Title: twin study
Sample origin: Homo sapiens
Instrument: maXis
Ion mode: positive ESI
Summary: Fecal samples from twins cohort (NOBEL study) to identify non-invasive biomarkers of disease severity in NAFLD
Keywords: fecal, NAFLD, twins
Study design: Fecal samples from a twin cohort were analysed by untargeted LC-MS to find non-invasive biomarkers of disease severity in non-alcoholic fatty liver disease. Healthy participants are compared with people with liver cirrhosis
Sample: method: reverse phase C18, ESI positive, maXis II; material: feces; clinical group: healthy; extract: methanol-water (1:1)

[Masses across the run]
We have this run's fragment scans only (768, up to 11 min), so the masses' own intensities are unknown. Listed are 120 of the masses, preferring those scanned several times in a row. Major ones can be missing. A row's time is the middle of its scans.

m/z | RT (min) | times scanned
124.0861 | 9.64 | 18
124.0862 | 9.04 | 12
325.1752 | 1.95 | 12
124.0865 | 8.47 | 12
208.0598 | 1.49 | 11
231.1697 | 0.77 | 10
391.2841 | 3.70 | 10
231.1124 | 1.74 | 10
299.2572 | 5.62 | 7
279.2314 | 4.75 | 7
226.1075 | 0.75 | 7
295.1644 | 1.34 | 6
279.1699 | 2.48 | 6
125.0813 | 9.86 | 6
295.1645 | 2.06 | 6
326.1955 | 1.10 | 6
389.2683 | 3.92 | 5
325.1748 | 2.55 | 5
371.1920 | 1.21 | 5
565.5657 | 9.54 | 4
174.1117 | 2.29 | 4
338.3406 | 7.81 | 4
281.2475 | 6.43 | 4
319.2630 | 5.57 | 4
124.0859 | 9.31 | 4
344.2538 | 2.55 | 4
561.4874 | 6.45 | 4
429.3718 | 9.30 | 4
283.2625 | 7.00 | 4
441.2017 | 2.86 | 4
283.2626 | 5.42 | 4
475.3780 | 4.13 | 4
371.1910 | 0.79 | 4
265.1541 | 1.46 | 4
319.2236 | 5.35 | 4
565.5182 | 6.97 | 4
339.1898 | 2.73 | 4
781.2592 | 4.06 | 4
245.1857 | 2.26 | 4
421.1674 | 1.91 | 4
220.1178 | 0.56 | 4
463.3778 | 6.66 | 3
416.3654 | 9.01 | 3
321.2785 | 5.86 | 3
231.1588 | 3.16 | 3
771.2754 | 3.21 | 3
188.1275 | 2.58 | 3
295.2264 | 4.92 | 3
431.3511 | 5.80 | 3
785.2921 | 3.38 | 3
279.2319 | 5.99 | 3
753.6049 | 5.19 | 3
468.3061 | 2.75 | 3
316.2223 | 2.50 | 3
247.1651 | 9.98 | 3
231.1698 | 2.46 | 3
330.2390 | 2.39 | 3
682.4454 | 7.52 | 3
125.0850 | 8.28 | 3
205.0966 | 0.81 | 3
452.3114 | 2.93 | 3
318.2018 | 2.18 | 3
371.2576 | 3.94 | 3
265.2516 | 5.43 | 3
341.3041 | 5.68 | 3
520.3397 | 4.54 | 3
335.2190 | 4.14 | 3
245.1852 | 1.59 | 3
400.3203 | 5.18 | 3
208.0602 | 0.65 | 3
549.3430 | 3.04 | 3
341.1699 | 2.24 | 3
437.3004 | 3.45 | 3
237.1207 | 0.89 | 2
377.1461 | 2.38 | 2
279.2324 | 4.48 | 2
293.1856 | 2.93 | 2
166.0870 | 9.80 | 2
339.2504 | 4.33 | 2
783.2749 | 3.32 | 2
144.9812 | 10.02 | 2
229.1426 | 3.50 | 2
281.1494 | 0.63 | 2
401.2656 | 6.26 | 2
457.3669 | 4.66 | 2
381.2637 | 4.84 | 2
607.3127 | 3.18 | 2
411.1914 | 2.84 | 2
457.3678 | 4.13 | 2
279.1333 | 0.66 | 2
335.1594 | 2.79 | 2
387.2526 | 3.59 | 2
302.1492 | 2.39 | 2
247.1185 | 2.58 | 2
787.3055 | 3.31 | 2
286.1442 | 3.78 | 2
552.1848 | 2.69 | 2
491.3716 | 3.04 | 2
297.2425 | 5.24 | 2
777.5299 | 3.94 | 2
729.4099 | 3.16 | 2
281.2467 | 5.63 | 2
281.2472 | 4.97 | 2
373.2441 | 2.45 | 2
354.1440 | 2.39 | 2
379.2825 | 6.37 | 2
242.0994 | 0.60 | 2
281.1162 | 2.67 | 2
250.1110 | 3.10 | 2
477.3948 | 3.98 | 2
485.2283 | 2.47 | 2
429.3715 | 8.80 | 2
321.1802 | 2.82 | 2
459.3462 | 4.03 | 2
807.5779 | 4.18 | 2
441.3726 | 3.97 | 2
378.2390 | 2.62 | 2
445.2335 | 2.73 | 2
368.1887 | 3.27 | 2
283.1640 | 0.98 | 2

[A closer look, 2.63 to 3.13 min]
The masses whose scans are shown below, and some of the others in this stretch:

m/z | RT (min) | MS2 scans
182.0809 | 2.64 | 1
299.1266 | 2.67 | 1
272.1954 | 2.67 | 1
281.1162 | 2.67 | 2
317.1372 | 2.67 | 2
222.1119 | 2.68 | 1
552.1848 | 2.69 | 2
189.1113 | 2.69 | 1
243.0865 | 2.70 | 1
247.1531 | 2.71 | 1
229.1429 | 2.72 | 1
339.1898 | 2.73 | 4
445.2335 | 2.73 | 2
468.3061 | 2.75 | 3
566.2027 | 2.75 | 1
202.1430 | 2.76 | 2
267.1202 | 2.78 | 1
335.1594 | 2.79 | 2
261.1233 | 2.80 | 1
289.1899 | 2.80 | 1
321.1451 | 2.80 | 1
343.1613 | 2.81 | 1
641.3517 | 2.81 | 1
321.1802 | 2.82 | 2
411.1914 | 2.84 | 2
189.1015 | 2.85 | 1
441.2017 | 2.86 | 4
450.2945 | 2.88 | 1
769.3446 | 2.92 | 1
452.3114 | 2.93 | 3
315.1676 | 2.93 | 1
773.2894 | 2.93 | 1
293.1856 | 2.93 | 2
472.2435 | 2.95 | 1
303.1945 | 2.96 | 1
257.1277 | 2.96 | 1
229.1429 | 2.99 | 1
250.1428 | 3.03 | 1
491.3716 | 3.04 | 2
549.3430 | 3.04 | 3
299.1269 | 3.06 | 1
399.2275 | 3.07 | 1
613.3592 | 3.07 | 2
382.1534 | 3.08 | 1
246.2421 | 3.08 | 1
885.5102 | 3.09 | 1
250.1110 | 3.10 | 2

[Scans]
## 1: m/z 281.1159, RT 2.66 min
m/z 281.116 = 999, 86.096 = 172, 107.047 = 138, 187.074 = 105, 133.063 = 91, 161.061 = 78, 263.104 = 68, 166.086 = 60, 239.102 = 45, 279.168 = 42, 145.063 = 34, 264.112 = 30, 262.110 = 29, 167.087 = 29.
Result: Fragments with one fitting formula: 86.096 C5H12N+. Possible markers: 86.096 (leucine or isoleucine immonium). Ranked ion formulas (unconfirmed): C13H18ClN4O+ 0.15. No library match.

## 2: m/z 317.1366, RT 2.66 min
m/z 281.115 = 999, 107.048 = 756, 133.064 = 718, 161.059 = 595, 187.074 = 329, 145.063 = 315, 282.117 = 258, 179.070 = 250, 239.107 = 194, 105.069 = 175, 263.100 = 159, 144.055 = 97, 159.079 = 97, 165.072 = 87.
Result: C18H21O5+; most likely C18H20O5 as [M+H]+. No structure assigned.
Peak formulas, by exact mass:
  281.115 C18H17O3+ loss of 2 H2O
  239.107 C16H15O2+ loss of C2H6O3
  187.074 C12H11O2+
  179.070 C10H11O3+
  161.059 C10H9O2+
  159.079 C11H11O+
  145.063 C10H9O+
  133.064 C9H9O+
  107.048 C7H7O+
  105.069 C8H9+

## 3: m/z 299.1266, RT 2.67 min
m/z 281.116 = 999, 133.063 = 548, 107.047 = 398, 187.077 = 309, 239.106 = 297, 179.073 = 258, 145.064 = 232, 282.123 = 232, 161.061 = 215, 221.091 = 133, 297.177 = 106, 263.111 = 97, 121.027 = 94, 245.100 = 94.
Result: Elutes with scan 2, and the two masses fit one molecule, C18H20O5, as [M+H]+ there and [M+H-H2O]+ here. From this scan alone: Tentatively Enterolactone, O=C1OCC(Cc2cccc(O)c2)C1Cc1cccc(O)c1 or a related isomer (C18H18O4, [M+H]+).

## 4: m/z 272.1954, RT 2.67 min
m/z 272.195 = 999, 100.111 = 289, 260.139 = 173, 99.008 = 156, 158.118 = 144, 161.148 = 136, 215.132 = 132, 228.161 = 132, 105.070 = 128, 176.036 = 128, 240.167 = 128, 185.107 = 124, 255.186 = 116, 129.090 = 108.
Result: Fragments with one fitting formula: 158.118 C8H16NO2+, 99.008 C4H3O3+. No formula scored well. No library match.

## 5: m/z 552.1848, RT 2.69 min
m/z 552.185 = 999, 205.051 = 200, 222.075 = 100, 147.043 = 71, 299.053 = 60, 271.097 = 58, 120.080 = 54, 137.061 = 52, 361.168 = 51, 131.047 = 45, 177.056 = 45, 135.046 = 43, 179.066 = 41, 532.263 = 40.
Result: Fragments with one fitting formula: 120.080 C8H10N+. Possible markers: 120.080 (phenylalanine immonium). No formula scored well. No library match.

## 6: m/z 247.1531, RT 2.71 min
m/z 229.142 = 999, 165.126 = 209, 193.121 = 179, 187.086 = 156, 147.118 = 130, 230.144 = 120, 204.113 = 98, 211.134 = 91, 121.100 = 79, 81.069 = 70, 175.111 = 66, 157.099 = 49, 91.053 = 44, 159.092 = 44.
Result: C12H23O5+; most likely C12H22O5 as [M+H]+. No structure assigned.
Peak formulas, by exact mass:
  229.142 C12H21O4+ loss of H2O
  193.121 C12H17O2+ loss of 3 H2O
  175.111 C12H15O+
  165.126 C11H17O+
  121.100 C9H13+
  91.053 C7H7+
  81.069 C6H9+

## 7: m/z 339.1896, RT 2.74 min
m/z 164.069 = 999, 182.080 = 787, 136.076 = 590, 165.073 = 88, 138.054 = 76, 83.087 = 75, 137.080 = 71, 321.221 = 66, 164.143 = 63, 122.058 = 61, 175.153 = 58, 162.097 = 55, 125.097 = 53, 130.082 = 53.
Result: Fragments with one fitting formula: 164.143 C11H18N+, 136.076 C8H10NO+, 125.097 C8H13O+. Possible markers: 136.076 (tyrosine immonium). No formula scored well. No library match.

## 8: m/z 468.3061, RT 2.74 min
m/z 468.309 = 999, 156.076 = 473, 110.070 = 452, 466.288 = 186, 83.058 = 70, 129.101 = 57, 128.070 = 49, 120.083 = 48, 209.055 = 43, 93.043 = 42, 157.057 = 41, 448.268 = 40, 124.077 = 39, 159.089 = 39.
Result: Ranked ion formulas (unconfirmed): C24H42N3O6+ 0.59. If right, neutral C24H41N3O6, [M+H]+. Under C24H42N3O6+: assigned ions: 209.055 C9H9N2O4+, 156.076 C6H10N3O2+, 129.101 C6H13N2O+, 128.070 C6H10NO2+, 110.070 C5H8N3+, 93.043 C5H5N2+. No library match.

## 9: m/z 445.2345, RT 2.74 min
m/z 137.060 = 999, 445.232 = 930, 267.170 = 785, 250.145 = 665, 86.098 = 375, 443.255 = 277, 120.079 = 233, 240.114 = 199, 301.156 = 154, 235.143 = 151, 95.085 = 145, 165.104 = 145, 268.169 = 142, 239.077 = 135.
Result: Tentative composition C24H33N2O6+. A better scan would help confirm this.
Structure candidates for C24H32N2O6 [M+H]+, most likely first:
  JBIR-94, COc1cc(CCC(=O)NCCCCNC(=O)CCc2ccc(O)c(OC)c2)ccc1O 0.33
  other 0.67
Peak formulas, by exact mass:
  445.232 C24H33N2O6+ (precursor)
  301.156 C22H21O+
  268.169 C18H22NO+
  267.170 C14H23N2O3+
  250.145 C17H18N2+•
  240.114 C16H16O2+•
  239.077 C11H13NO5+•
  235.143 C13H19N2O2+
  137.060 C8H9O2+
  95.085 C7H11+

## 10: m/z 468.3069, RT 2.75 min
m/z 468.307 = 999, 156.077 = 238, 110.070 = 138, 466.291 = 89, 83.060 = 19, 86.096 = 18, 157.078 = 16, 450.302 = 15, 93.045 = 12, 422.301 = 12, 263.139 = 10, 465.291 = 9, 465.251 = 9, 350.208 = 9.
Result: C24H42N3O6+; most likely C24H41N3O6 as [M+H]+. No structure assigned. A better scan would help confirm this.
Peak formulas, by exact mass:
  468.307 C24H42N3O6+ (precursor)
  422.301 C23H40N3O4+ loss of CH2O2
  263.139 C14H19N2O3+
  156.077 C6H10N3O2+
  110.070 C5H8N3+
  93.045 C5H5N2+
  86.096 C5H12N+
  83.060 C4H7N2+

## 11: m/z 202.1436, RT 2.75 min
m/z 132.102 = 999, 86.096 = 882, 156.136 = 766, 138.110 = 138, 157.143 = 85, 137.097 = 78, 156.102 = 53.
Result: C10H20NO3+; most likely C10H19NO3 as [M+H]+. No structure assigned. Likely class: Carboxylic acids and derivatives.
Structure candidates for C10H19NO3 [M+H]+, most likely first:
  3-methyl-2-(2-methylpropanoylamino)pentanoic acid, CCC(C)C(NC(=O)C(C)C)C(=O)O 0.06
  C4:0 N-Acyl Leucine, CCCC(=O)NC(CC(C)C)C(=O)O 0.04
  other 0.90
Peak formulas, by exact mass:
  156.102 C8H14NO2+ loss of C2H6O
  132.102 C6H14NO2+ loss of C4H6O
  86.096 C5H12N+

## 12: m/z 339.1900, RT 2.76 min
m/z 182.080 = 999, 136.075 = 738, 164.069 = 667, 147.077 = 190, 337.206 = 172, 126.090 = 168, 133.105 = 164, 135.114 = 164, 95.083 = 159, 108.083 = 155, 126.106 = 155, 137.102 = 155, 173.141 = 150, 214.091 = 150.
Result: Tentative composition C17H27N2O5+.
Peak formulas, by exact mass:
  182.080 C9H12NO3+
  164.069 C9H10NO2+
  147.077 C5H11N2O3+
  136.075 C8H10NO+
  126.090 C7H12NO+

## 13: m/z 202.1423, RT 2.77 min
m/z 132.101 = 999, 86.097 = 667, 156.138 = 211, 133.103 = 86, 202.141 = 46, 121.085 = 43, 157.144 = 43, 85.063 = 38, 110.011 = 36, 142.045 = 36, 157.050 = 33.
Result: C10H20NO3+; most likely C10H19NO3 as [M+H]+. No structure assigned. Likely class: Carboxylic acids and derivatives.
Peak formulas, by exact mass:
  202.141 C10H20NO3+ (precursor)
  156.138 C9H18NO+ loss of CH2O2
  132.101 C6H14NO2+ loss of C4H6O
  121.085 C5H13O3+ loss of C5H7N
  86.097 C5H12N+

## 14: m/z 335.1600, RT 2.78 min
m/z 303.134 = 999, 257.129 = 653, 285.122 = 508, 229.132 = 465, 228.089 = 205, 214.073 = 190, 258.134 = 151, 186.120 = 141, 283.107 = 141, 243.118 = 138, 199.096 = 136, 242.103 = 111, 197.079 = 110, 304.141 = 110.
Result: C17H23N2O5+; most likely C17H22N2O5 as [M+H]+. No structure assigned.
Peak formulas, by exact mass:
  304.141 C16H20N2O4+•
  303.134 C16H19N2O4+ loss of CH4O
  285.122 C16H17N2O3+
  283.107 C16H15N2O3+
  257.129 C15H17N2O2+ loss of C2H6O3
  242.103 C14H14N2O2+•
  229.132 C14H17N2O+
  228.089 C13H12N2O2+•
  214.073 C12H10N2O2+•
  199.096 C10H15O4+

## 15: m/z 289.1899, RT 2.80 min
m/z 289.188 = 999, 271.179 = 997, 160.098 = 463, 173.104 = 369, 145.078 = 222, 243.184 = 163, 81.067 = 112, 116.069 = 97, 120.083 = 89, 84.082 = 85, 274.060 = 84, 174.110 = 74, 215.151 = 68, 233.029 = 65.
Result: C17H25N2O2+; most likely C17H24N2O2 as [M+H]+. No structure assigned.
Peak formulas, by exact mass:
  289.188 C17H25N2O2+ (precursor)
  271.179 C17H23N2O+ loss of H2O
  243.184 C16H23N2+ loss of CH2O2
  160.098 C10H12N2+•

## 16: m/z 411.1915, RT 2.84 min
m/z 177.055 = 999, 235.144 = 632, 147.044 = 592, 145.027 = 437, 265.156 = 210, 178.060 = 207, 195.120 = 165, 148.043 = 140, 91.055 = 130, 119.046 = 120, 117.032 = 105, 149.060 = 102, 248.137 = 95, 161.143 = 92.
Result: [M+H]+ of C23H26N2O5; best candidate, uncertain: COc1cc(C=CC(=O)NCCCCNC(=O)C=Cc2ccc(O)cc2)ccc1O.
Structure candidates for C23H26N2O5 [M+H]+, most likely first:
  COc1cc(C=CC(=O)NCCCCNC(=O)C=Cc2ccc(O)cc2)ccc1O 0.67
  Coumaroyl feruloylputrescine, COc1cc(C=CC(=O)N(CCCCN)C(=O)C=Cc2ccc(O)cc2)ccc1O 0.04
  other 0.29
Peak formulas, by exact mass:
  265.156 C19H21O+
  235.144 C13H19N2O2+
  177.055 C10H9O3+
  149.060 C9H9O2+
  147.044 C9H7O2+
  145.027 C9H5O2+
  119.046 C3H7N2O3+
  91.055 C7H7+

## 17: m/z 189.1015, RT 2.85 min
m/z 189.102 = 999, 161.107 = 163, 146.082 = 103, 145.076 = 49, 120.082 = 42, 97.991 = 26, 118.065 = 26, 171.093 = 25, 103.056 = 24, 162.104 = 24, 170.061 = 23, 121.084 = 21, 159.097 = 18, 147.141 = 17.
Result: Composition C11H13N2O+; not identified further. This ion alone may not settle the call.

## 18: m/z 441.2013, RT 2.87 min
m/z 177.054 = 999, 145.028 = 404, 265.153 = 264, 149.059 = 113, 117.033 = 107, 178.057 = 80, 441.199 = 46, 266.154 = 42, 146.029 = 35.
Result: [M+H]+ of C24H28N2O6. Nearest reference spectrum Diferuloyl putrescine, COc1cc(C=CC(=O)NCCCCNC(=O)C=Cc2ccc(O)c(OC)c2)ccc1O; the fit is partial, so an isomer is as likely. (Benzenoids > Phenols).
Peak formulas, by exact mass:
  441.199 C24H29N2O6+ (precursor)
  265.153 C14H21N2O3+
  177.054 C10H9O3+
  149.059 C9H9O2+
  145.028 C9H5O2+
  117.033 C8H5O+

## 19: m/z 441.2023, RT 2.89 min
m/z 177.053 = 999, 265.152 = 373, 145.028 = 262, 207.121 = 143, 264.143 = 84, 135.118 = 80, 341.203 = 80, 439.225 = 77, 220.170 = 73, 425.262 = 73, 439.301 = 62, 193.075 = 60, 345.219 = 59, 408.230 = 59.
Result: Likely Diferuloyl putrescine, COc1cc(C=CC(=O)NCCCCNC(=O)C=Cc2ccc(O)c(OC)c2)ccc1O or a close isomer (C24H28N2O6, [M+H]+). Likely class: Cinnamic acids and derivatives.
Structure candidates for C24H28N2O6 [M+H]+, most likely first:
  Diferuloyl putrescine, COc1cc(C=CC(=O)NCCCCNC(=O)C=Cc2ccc(O)c(OC)c2)ccc1O 0.45
  other 0.55
Peak formulas, by exact mass:
  264.143 C11H22NO6+
  220.170 C14H22NO+
  207.121 C9H19O5+
  193.075 C13H9N2+
  177.053 C10H9O3+
  145.028 C9H5O2+

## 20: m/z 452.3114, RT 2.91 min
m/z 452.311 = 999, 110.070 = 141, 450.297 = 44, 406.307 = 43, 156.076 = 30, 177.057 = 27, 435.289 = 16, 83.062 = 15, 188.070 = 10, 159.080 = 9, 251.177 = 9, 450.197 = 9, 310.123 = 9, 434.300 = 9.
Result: C24H42N3O5+; most likely C24H41N3O5 as [M+H]+. No structure assigned.
Structure candidates for C24H41N3O5 [M+H]+, most likely first:
  O=C(O)CCCCCCCCCCCCCCCCC(=O)NC(Cc1cnc[nH]1)C(=O)O (in silico) 0.17
  other 0.83
Peak formulas, by exact mass:
  452.311 C24H42N3O5+ (precursor)
  434.300 C24H40N3O4+ loss of H2O
  406.307 C23H40N3O3+ loss of CH2O2
  188.070 C11H10NO2+
  177.057 C13H7N+•
  159.080 C11H11O+
  156.076 C6H10N3O2+
  110.070 C5H8N3+

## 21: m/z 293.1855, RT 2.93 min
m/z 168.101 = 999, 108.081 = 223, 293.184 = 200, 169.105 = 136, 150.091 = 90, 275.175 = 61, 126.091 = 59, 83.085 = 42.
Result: Composition C16H25N2O3+; not identified further.
Peak formulas, by exact mass:
  293.184 C16H25N2O3+ (precursor)
  275.175 C16H23N2O2+ loss of H2O
  168.101 C9H14NO2+
  150.091 C9H12NO+
  126.091 C7H12NO+
  108.081 C7H10N+
  83.085 C6H11+

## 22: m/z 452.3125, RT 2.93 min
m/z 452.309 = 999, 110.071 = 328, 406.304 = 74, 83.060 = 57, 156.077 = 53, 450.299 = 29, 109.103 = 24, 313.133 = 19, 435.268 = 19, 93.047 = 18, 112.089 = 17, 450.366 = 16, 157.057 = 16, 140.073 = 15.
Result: Tentative composition C24H42N3O5+.
Structure candidates for C24H41N3O5 [M+H]+, most likely first:
  O=C(O)CCCCCCCCCCCCCCCCC(=O)NC(Cc1cnc[nH]1)C(=O)O (in silico) 0.16
  other 0.84
Peak formulas, by exact mass:
  452.309 C24H42N3O5+ (precursor)
  406.304 C23H40N3O3+ loss of CH2O2
  156.077 C6H10N3O2+
  110.071 C5H8N3+
  83.060 C4H7N2+

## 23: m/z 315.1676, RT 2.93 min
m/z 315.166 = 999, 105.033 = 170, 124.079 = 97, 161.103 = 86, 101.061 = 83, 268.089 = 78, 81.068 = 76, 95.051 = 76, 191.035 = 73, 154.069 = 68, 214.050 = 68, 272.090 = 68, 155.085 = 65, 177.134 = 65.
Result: Composition C16H24N2NaO3+; not identified further. This ion alone may not settle the call.

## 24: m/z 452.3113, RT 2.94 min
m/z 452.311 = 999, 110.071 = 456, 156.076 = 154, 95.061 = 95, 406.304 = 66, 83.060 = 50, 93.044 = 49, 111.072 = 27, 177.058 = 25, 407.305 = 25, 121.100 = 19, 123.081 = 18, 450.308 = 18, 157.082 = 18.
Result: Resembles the [M+H]+ spectrum of FA 18:2 amide of histidine (m/z 418.3064); the precursor differs by +H2O2. (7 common, 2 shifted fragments) So [M+H]+ of C24H41N3O5. The link is tentative.
Peak formulas, by exact mass:
  406.304 C23H40N3O3+ loss of CH2O2
  156.076 C6H10N3O2+
  110.071 C5H8N3+
  95.061 C5H7N2+
  93.044 C5H5N2+
  83.060 C4H7N2+

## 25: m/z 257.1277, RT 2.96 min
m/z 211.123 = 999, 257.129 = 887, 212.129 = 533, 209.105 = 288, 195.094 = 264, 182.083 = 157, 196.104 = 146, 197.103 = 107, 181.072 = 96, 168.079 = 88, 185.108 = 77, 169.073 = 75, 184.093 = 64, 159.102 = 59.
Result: Composition C15H17N2O2+; not identified further.
Peak formulas, by exact mass:
  257.129 C15H17N2O2+ (precursor)
  212.129 C14H16N2+•
  211.123 C14H15N2+ loss of CH2O2
  185.108 C12H13N2+ loss of C3H4O2
  182.083 C12H10N2+•
  168.079 C12H10N+ loss of C3H7NO2

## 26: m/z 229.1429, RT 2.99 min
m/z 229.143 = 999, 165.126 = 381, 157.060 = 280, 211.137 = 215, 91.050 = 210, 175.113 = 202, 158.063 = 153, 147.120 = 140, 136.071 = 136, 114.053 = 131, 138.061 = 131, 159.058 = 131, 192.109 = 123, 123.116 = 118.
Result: C12H21O4+; most likely C12H20O4 as [M+H]+. No structure assigned.

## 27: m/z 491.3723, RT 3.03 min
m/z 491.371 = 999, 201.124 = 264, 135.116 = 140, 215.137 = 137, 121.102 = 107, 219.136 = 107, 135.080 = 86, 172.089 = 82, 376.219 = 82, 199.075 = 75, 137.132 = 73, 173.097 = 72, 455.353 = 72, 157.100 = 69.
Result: Tentative composition C30H51O5+.

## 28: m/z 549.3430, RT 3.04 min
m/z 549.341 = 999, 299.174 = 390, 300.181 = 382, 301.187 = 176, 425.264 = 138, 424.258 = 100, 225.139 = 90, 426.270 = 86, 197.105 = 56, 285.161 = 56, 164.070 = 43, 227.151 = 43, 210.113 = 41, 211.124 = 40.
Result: C32H45N4O4+; most likely C32H44N4O4 as [M+H]+. No structure assigned. Likely class: Tetrapyrroles and derivatives. A better scan would help confirm this.
Peak formulas, by exact mass:
  549.341 C32H45N4O4+ (precursor)
  425.264 C27H37O4+
  424.258 C25H34N3O3+
  300.181 C18H24N2O2+•
  299.174 C18H23N2O2+
  285.161 C22H21+
  225.139 C15H17N2+
  210.113 C11H16NO3+
  197.105 C13H13N2+
  164.070 C9H10NO2+

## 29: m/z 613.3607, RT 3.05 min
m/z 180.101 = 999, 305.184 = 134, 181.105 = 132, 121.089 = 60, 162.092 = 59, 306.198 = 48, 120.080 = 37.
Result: Tentative composition C33H49N4O7+.
Peak formulas, by exact mass:
  305.184 C17H25N2O3+
  180.101 C10H14NO2+
  162.092 C10H12NO+

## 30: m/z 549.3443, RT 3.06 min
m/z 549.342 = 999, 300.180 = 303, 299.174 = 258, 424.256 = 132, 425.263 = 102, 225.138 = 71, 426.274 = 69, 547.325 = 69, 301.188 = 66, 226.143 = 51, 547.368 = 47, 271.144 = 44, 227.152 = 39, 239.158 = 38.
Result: C32H45N4O4+; most likely C32H44N4O4 as [M+H]+. No structure assigned. A better scan would help confirm this.
Peak formulas, by exact mass:
  549.342 C32H45N4O4+ (precursor)
  426.274 C25H36N3O3+
  425.263 C25H35N3O3+•
  424.256 C25H34N3O3+
  300.180 C18H24N2O2+•
  299.174 C18H23N2O2+
  271.144 C16H19N2O2+
  227.152 C15H19N2+
  226.143 C12H20NO3+
  225.138 C15H17N2+

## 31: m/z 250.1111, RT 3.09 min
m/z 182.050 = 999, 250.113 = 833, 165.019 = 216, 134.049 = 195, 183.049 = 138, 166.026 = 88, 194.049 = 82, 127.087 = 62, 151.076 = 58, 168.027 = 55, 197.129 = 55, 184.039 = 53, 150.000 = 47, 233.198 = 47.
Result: Mass differences fit C5H8 to 182.050. No formula scored well. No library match.

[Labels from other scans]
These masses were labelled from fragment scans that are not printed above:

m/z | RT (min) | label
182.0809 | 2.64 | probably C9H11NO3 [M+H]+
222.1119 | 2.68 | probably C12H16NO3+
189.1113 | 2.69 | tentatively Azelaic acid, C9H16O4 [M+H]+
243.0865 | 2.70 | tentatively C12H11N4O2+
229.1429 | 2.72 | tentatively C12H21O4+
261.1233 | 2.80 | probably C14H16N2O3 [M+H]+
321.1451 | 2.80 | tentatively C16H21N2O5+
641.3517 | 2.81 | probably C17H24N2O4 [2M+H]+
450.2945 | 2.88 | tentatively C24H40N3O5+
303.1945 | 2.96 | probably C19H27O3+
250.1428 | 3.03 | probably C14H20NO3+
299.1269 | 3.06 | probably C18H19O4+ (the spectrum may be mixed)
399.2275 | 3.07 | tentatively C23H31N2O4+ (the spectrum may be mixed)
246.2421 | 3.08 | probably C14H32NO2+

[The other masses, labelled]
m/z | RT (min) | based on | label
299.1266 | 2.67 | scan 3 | tentatively Enterolactone or an isomer, C18H18O4 [M+H]+
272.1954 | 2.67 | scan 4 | unknown
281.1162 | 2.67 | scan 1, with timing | probably [M+H-H2O]+ of the molecule that gives 299.1266 (tentatively Enterolactone or an isomer)
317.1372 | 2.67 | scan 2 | probably C18H20O5 [M+H]+
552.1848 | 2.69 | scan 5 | unknown
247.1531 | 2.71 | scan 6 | probably C12H22O5 [M+H]+
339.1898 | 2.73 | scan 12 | tentatively C17H27N2O5+
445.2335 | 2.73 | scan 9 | tentatively C24H33N2O6+
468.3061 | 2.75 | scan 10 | probably C24H41N3O6 [M+H]+
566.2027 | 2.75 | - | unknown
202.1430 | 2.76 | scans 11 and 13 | probably C10H19NO3 [M+H]+
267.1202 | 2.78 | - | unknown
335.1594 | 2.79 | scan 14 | probably C17H22N2O5 [M+H]+
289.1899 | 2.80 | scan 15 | probably C17H24N2O2 [M+H]+
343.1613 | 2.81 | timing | probably [M+Na]+ of the molecule that gives 641.3517 (C17H24N2O4)
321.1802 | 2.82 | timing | probably [M+H]+ of the molecule that gives 641.3517 (C17H24N2O4)
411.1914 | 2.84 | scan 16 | tentatively COc1cc(C=CC(=O)NCCCCNC(=O)C=Cc2ccc(O)cc2)ccc1O, C23H26N2O5 [M+H]+
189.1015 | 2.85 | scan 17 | probably C11H13N2O+
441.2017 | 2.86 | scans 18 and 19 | likely Diferuloyl putrescine or an isomer, C24H28N2O6 [M+H]+
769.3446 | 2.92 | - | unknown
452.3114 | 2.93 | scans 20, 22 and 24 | probably C24H41N3O5 [M+H]+
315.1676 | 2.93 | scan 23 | probably C16H24N2NaO3+
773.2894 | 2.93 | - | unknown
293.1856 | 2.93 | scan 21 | C16H25N2O3+
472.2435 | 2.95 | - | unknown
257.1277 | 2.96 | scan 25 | C15H17N2O2+
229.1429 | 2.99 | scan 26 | probably C12H20O4 [M+H]+
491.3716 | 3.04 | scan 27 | tentatively C30H51O5+
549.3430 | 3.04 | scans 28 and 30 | probably C32H44N4O4 [M+H]+
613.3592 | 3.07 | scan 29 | tentatively C33H49N4O7+
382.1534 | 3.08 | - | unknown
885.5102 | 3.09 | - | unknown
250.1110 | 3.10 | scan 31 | unknown

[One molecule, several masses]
- At 2.67 min, 2 masses probably come from one molecule, tentatively Enterolactone or an isomer (C18H18O4): 299.1266 [M+H]+ and 281.1162 [M+H-H2O]+.
- At 2.81 min, 3 masses probably come from one molecule, C17H24N2O4: 641.3517 [2M+H]+, 321.1802 [M+H]+ and 343.1613 [M+Na]+.